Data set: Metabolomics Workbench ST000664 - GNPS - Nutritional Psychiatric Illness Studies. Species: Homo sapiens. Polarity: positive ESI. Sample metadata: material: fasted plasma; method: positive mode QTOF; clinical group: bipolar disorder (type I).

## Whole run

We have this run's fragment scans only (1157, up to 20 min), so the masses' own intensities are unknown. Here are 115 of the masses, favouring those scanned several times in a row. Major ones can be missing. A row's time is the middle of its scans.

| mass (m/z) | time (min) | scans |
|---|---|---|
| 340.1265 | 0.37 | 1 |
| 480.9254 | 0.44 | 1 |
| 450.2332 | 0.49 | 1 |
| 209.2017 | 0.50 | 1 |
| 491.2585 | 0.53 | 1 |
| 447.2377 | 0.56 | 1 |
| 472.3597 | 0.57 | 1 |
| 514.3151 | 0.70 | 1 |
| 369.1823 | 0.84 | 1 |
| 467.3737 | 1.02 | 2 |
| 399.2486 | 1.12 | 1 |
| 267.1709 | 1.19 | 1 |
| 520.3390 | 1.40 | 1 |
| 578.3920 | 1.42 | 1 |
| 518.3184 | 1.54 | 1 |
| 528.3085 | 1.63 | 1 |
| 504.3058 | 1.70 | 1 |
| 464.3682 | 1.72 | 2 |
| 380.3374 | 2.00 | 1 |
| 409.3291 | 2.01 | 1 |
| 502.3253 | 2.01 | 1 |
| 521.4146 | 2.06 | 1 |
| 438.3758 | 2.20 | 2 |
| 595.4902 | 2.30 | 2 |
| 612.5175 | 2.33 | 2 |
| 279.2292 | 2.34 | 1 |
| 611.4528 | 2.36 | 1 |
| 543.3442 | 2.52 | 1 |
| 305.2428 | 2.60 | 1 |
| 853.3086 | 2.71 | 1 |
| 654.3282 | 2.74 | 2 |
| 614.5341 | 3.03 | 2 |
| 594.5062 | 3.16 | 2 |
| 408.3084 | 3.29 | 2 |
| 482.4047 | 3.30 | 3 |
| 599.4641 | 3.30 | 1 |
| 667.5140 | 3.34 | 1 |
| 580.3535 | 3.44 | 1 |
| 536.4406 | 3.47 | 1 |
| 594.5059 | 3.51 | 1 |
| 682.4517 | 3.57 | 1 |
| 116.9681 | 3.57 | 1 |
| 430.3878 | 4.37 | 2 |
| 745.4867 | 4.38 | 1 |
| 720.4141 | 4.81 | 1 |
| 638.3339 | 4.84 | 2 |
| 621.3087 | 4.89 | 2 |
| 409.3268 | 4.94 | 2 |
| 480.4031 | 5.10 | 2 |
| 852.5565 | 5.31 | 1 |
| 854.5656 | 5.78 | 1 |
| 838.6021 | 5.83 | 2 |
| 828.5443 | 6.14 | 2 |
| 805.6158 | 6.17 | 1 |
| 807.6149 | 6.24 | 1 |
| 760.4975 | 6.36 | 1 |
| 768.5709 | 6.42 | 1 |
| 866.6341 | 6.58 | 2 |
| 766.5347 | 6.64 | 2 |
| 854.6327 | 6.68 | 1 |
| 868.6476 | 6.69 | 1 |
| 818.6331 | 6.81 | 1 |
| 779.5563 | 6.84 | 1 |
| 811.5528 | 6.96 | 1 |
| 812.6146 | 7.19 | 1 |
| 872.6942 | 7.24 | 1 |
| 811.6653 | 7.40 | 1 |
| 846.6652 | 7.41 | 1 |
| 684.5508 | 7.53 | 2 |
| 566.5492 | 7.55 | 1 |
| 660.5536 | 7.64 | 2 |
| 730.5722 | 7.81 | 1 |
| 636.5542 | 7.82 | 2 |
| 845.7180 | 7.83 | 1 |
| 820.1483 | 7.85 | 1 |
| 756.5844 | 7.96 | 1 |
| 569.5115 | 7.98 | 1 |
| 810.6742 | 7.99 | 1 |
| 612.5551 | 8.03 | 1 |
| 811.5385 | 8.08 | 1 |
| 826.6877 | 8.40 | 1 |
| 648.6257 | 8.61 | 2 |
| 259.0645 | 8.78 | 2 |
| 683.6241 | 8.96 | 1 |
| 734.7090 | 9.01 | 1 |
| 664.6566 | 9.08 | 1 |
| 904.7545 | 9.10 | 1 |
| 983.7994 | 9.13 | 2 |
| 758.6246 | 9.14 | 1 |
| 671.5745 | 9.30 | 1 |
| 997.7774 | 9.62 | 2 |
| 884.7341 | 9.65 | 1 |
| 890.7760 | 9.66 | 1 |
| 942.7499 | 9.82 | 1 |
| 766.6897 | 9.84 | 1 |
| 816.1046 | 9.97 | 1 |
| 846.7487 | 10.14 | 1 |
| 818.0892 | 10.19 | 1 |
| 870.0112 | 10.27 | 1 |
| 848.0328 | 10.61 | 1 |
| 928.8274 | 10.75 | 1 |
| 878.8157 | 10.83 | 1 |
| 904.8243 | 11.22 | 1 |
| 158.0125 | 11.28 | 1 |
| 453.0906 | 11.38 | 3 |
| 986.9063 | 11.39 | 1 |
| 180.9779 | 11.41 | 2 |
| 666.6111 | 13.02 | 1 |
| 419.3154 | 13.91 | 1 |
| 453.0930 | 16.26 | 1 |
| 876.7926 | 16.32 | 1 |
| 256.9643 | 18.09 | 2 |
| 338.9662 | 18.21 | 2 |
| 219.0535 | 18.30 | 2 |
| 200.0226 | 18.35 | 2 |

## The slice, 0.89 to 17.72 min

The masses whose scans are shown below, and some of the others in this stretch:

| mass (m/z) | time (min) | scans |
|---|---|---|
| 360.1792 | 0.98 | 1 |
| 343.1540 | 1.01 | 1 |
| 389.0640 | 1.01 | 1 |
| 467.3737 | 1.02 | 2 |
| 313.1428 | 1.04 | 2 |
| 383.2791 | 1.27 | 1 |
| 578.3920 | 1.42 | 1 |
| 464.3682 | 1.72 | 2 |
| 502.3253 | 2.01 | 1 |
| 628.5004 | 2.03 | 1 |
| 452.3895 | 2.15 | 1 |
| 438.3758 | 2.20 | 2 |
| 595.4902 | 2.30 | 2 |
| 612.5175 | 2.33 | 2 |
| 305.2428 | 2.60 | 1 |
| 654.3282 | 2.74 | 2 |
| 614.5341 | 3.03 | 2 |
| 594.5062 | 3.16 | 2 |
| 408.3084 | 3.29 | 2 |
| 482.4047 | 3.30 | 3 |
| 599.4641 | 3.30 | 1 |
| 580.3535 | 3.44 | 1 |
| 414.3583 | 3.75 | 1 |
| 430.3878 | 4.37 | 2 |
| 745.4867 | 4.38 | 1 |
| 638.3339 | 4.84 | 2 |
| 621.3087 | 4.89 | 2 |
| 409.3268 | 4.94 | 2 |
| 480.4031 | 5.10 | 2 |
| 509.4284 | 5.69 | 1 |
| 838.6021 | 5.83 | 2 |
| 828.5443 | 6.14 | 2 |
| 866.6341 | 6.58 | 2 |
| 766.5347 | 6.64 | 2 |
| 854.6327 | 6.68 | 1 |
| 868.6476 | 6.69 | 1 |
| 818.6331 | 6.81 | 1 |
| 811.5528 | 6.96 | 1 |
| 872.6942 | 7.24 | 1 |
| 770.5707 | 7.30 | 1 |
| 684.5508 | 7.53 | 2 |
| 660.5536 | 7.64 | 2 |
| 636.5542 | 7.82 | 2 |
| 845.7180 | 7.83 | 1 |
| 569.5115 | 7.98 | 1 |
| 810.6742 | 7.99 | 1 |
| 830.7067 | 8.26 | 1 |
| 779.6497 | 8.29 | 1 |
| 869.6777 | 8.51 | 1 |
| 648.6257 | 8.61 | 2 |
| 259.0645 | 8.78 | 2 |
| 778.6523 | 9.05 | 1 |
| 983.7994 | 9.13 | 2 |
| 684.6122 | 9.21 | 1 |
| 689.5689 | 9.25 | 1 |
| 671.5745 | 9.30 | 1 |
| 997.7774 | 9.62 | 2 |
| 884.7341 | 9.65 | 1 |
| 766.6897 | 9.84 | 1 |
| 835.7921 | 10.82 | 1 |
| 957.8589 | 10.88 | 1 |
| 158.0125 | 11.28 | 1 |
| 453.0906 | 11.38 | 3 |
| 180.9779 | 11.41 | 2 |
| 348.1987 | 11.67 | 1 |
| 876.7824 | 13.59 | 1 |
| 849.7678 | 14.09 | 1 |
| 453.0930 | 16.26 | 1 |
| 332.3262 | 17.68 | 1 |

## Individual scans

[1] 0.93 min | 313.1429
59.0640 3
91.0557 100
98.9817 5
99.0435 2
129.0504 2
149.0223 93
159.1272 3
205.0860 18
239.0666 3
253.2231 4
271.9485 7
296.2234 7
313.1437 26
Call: Ion formula C19H21O4+; adduct and structure open. A better scan would help confirm this.

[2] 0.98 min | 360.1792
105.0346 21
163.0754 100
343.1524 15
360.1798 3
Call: [M+NH4]+ of C20H22O5; a weak lead is Di(propylene glycol) dibenzoate, CC(COCC(C)OC(=O)c1ccccc1)OC(=O)c1ccccc1 or something close to it.
Ranked candidates for C20H22O5 [M+NH4]+:
- Di(propylene glycol) dibenzoate, CC(COCC(C)OC(=O)c1ccccc1)OC(=O)c1ccccc1 (0.40)
- 3-(3-benzoyloxypropoxy)propyl benzoate, O=C(OCCCOCCCOC(=O)c1ccccc1)c1ccccc1 (0.08)
- 2-(2-benzoyloxypropoxy)propyl benzoate, CC(COC(=O)c1ccccc1)OCC(C)OC(=O)c1ccccc1 (0.04)
- 2-(1-benzoyloxypropan-2-yloxy)propyl benzoate, CC(COC(=O)c1ccccc1)OC(C)COC(=O)c1ccccc1 (0.03)
- other (0.45)
Peak assignments:
- m/z 360.1798 C20H26NO5+ (precursor)
- m/z 343.1524 C20H23O5+ (loss of NH3)
- m/z 163.0754 C10H11O2+
- m/z 105.0346 C7H5O+

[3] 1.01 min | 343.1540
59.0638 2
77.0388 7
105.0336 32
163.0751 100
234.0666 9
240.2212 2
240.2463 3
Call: Appears at about the same time as scan 2, and together they fit one molecule, C20H22O5, as [M+NH4]+ there and [M+H]+ here. [M+H]+ of C20H22O5; best candidate, uncertain: Di(propylene glycol) dibenzoate, CC(COCC(C)OC(=O)c1ccccc1)OC(=O)c1ccccc1. Class: Benzene and substituted derivatives.
Ranked candidates for C20H22O5 [M+H]+:
- Di(propylene glycol) dibenzoate, CC(COCC(C)OC(=O)c1ccccc1)OC(=O)c1ccccc1 (0.68)
- 2-(2-benzoyloxypropoxy)propyl benzoate, CC(COC(=O)c1ccccc1)OCC(C)OC(=O)c1ccccc1 (0.09)
- 3-(3-benzoyloxypropoxy)propyl benzoate, O=C(OCCCOCCCOC(=O)c1ccccc1)c1ccccc1 (0.08)
- 2-(1-benzoyloxypropan-2-yloxy)propyl benzoate, CC(COC(=O)c1ccccc1)OC(C)COC(=O)c1ccccc1 (0.08)
- other (0.07)
Peak assignments:
- m/z 163.0751 C10H11O2+
- m/z 105.0336 C7H5O+
- m/z 77.0388 C6H5+

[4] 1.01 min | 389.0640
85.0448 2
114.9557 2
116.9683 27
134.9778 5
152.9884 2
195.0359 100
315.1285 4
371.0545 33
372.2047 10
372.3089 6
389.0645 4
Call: Possibly a dimer of the ion at 195.0359. Neutral losses: H2O to 371.0545.

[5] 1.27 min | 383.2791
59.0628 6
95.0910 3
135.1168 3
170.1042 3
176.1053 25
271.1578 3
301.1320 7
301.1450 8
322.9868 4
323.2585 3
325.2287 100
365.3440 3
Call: Tentative formulas, best first: C23H35N4O+, score 0.18.

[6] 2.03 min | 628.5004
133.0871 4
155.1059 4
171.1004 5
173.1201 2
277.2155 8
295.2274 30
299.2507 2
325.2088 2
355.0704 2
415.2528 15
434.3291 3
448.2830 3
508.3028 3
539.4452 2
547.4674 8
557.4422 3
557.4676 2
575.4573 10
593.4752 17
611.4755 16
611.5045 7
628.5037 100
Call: Neutral losses: NH3 to 611.4755. Low-mass fragments fit 133.0871 C6H13O3+.

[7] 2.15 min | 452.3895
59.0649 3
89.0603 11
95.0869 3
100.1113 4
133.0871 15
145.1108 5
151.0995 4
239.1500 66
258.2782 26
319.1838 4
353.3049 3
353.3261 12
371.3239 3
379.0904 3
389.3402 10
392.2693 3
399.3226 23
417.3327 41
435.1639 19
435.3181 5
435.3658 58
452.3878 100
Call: Neutral losses: NH3 to 435.3658. Low-mass fragments fit 133.0871 C6H13O3+, 100.1113 C6H14N+, 89.0603 C4H9O2+.

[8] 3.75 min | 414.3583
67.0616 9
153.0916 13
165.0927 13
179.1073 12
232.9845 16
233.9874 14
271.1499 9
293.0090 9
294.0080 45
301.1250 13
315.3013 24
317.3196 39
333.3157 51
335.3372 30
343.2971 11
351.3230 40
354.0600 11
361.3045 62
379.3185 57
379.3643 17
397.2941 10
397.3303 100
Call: Best ion formula, uncertain: C24H48NO4+. A better scan would help confirm this.

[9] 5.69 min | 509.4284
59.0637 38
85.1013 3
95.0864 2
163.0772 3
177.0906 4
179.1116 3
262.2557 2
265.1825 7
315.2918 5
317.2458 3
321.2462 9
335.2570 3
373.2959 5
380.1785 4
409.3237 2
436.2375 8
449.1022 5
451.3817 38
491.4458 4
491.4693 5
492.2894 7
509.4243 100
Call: Low-mass fragments fit 95.0864 C7H11+, 85.1013 C6H13+.

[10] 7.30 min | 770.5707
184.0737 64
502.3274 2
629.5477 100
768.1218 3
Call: Best ion formula, uncertain: C43H81NO8P+. A better scan would help confirm this.
Peak assignments:
- m/z 629.5477 C41H73O4+
- m/z 184.0737 C5H15NO4P+

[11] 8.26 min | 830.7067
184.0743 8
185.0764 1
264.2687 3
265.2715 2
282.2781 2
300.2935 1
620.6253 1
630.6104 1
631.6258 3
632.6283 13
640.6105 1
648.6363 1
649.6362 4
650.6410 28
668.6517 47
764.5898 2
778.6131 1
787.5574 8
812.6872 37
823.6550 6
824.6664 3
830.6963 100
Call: Ion formula C48H96NO9+; adduct and structure open.
Peak assignments:
- m/z 668.6517 C46H84O2+•
- m/z 650.6410 C46H82O+•
- m/z 632.6283 C46H80+•
- m/z 264.2687 C18H34N+

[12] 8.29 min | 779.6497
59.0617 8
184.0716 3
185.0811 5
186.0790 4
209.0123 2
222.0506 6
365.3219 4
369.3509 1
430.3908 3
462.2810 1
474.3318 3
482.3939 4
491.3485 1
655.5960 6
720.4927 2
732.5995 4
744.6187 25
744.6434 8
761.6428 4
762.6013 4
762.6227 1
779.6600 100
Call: Neutral losses: H2O to 761.6428, H2O + NH3 to 744.6187.

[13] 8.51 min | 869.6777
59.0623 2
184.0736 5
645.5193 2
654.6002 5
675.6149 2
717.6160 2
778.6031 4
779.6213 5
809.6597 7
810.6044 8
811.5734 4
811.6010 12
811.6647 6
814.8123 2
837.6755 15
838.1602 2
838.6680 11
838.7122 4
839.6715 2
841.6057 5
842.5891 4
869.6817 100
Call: Best ion formula, uncertain: C50H95NO8P+. What was isolated is the M+1 isotope of that ion.

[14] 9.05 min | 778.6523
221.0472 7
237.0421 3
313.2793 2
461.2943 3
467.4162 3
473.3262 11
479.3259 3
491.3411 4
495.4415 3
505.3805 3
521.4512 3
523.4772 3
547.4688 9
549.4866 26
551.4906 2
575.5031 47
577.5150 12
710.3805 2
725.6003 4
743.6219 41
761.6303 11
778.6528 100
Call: Neutral losses: NH3 to 761.6303, H2O + NH3 to 743.6219.

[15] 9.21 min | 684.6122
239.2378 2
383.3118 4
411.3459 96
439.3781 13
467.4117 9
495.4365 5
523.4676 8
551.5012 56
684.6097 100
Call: [M+NH4]+ of TG 38:0, C41H78O6 (rule-based lipid annotation).
Peak assignments:
- m/z 684.6097 C41H82NO6+ (precursor)
- m/z 551.5012 C35H67O4+
- m/z 467.4117 C29H55O4+
- m/z 439.3781 C27H51O4+
- m/z 411.3459 C25H47O4+

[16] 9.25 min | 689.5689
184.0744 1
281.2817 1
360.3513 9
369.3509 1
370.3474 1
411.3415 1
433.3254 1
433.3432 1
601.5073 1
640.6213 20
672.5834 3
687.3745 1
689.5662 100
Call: Appears at about the same time as scan 15, and the two masses fit one molecule, C41H78O6, as [M+NH4]+ there and [M+Na]+ here. The ion is then C41H78NaO6+.

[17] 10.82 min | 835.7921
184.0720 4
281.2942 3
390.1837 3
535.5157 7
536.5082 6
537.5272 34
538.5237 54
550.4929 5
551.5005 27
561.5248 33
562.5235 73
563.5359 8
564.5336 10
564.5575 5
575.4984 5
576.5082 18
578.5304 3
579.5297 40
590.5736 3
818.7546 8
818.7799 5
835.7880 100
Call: Best ion formula, uncertain: C53H104NO5+. What was isolated is the M+1 isotope of that ion.

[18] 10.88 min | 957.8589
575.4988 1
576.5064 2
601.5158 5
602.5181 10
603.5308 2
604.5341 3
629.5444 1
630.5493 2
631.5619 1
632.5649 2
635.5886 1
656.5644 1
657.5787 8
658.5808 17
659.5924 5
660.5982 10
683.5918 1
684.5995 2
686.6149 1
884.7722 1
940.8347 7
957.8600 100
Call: Best ion formula, uncertain: C61H114NO6+. What was isolated is the M+1 isotope of that ion.

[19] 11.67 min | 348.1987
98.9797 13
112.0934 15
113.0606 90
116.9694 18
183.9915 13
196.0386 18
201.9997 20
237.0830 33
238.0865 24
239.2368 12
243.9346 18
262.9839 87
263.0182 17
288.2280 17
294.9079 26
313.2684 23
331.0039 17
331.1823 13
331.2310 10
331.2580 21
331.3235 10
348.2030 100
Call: [M+NH4]+ of C16H26O7; best candidate, uncertain: Tetraethylene glycol dimethacrylate, C=C(C)C(=O)OCCOCCOCCOCCOC(=O)C(=C)C. Much of the strong signal is not assigned to this ion.

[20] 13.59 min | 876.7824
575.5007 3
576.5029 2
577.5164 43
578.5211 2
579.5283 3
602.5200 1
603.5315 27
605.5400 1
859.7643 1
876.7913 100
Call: Best ion formula, uncertain: C55H104NO6+.

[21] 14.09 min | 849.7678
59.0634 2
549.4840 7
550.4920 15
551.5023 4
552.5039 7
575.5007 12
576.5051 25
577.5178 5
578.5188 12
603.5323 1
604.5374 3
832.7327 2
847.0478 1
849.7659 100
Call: Best ion formula, uncertain: C53H102NO6+. What was isolated is the M+1 isotope of that ion.

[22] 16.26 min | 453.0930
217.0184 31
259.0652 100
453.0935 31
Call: Tentative formulas, best first: C20H22O10P+, score 0.08.

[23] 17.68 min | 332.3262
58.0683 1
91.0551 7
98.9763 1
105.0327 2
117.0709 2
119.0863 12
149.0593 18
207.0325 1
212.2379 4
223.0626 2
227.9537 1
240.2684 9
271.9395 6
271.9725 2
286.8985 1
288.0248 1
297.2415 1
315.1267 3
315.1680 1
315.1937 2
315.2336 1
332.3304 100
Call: Low-mass fragments fit 119.0863 C9H11+, 117.0709 C9H9+, 91.0551 C7H7+.

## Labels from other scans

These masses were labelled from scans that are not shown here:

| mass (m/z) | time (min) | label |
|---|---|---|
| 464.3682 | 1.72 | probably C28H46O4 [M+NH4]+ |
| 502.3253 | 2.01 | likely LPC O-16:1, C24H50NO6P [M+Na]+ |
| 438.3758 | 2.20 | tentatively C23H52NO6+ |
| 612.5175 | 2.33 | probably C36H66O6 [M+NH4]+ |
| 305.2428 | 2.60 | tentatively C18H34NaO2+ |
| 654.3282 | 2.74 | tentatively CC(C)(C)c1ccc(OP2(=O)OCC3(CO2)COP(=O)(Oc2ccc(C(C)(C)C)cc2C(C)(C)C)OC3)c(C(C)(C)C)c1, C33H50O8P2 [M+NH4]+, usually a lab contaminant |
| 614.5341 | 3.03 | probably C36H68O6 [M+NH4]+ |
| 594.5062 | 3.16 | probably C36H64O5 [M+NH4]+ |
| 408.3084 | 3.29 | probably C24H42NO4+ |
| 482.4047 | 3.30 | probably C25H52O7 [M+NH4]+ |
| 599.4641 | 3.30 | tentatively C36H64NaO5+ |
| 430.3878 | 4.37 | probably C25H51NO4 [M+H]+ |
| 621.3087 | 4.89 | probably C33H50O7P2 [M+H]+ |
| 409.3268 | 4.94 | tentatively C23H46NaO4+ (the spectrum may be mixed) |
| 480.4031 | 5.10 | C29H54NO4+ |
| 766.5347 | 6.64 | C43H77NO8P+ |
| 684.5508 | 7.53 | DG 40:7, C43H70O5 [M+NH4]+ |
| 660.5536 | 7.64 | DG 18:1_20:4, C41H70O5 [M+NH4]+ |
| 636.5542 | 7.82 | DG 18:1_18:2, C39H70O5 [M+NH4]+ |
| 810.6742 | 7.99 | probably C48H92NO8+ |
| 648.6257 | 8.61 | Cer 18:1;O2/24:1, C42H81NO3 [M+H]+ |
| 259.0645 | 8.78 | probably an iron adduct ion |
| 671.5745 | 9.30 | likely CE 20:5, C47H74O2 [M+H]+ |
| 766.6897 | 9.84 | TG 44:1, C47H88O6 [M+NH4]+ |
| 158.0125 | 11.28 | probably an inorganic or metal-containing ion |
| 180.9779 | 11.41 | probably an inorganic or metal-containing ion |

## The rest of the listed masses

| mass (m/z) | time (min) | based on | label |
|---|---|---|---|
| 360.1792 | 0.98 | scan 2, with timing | probably [M+NH4]+ of the molecule that gives 343.1540 (tentatively Di(propylene glycol) dibenzoate), usually a lab contaminant |
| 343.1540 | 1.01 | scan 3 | tentatively Di(propylene glycol) dibenzoate, C20H22O5 [M+H]+, usually a lab contaminant |
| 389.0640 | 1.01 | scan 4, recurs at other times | no label (perhaps background, or a peak's tail) |
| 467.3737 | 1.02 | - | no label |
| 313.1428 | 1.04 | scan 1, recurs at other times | probably C19H21O4+ (perhaps background, or a peak's tail) |
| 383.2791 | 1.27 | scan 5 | no label |
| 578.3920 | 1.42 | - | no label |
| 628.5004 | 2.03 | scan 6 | no label |
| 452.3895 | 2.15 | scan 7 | no label |
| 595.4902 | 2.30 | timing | probably [M+H]+ of the molecule that gives 612.5175 (C36H66O6) |
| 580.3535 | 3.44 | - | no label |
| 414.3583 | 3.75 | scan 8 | tentatively C24H48NO4+ |
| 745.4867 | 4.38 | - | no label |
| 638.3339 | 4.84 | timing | probably [M+NH4]+ of the molecule that gives 621.3087 (C33H50O7P2) |
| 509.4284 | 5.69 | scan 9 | no label |
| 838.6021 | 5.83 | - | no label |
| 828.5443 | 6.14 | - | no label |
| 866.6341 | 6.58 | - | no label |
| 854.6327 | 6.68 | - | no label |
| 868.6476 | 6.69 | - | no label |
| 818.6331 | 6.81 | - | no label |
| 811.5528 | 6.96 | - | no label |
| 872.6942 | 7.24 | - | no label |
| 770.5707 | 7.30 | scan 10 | tentatively C43H81NO8P+ |
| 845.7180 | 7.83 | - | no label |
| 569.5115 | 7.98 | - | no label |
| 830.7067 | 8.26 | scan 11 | C48H96NO9+ |
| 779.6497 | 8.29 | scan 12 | no label |
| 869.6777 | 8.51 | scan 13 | perhaps an isotope peak of C50H95NO8P+ |
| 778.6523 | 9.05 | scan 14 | no label |
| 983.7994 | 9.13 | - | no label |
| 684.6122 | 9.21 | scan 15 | TG 38:0, C41H78O6 [M+NH4]+ |
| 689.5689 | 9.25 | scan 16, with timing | probably [M+Na]+ of the molecule that gives 684.6122 (TG 38:0) |
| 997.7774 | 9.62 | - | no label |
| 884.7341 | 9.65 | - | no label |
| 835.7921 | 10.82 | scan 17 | perhaps an isotope peak of C53H104NO5+ |
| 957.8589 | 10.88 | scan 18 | perhaps an isotope peak of C61H114NO6+ |
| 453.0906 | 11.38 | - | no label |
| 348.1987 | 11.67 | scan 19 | tentatively Tetraethylene glycol dimethacrylate, C16H26O7 [M+NH4]+ (the spectrum may be mixed), usually a lab contaminant |
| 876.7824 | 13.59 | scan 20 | perhaps an isotope peak of C55H104NO6+ |
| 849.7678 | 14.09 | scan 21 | perhaps an isotope peak of C53H102NO6+ |
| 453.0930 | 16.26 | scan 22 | no label |
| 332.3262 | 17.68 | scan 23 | no label |

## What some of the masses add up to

- At 1.01 min, 2 masses probably come from one molecule, tentatively Di(propylene glycol) dibenzoate (C20H22O5), usually a lab contaminant: 343.1540 [M+H]+ and 360.1792 [M+NH4]+.
- At 2.33 min, 2 masses probably come from one molecule, C36H66O6: 612.5175 [M+NH4]+ and 595.4902 [M+H]+.
- At 4.89 min, 2 masses probably come from one molecule, C33H50O7P2: 621.3087 [M+H]+ and 638.3339 [M+NH4]+.
- At 9.21 min, 2 masses probably come from one molecule, TG 38:0 (C41H78O6): 684.6122 [M+NH4]+ and 689.5689 [M+Na]+.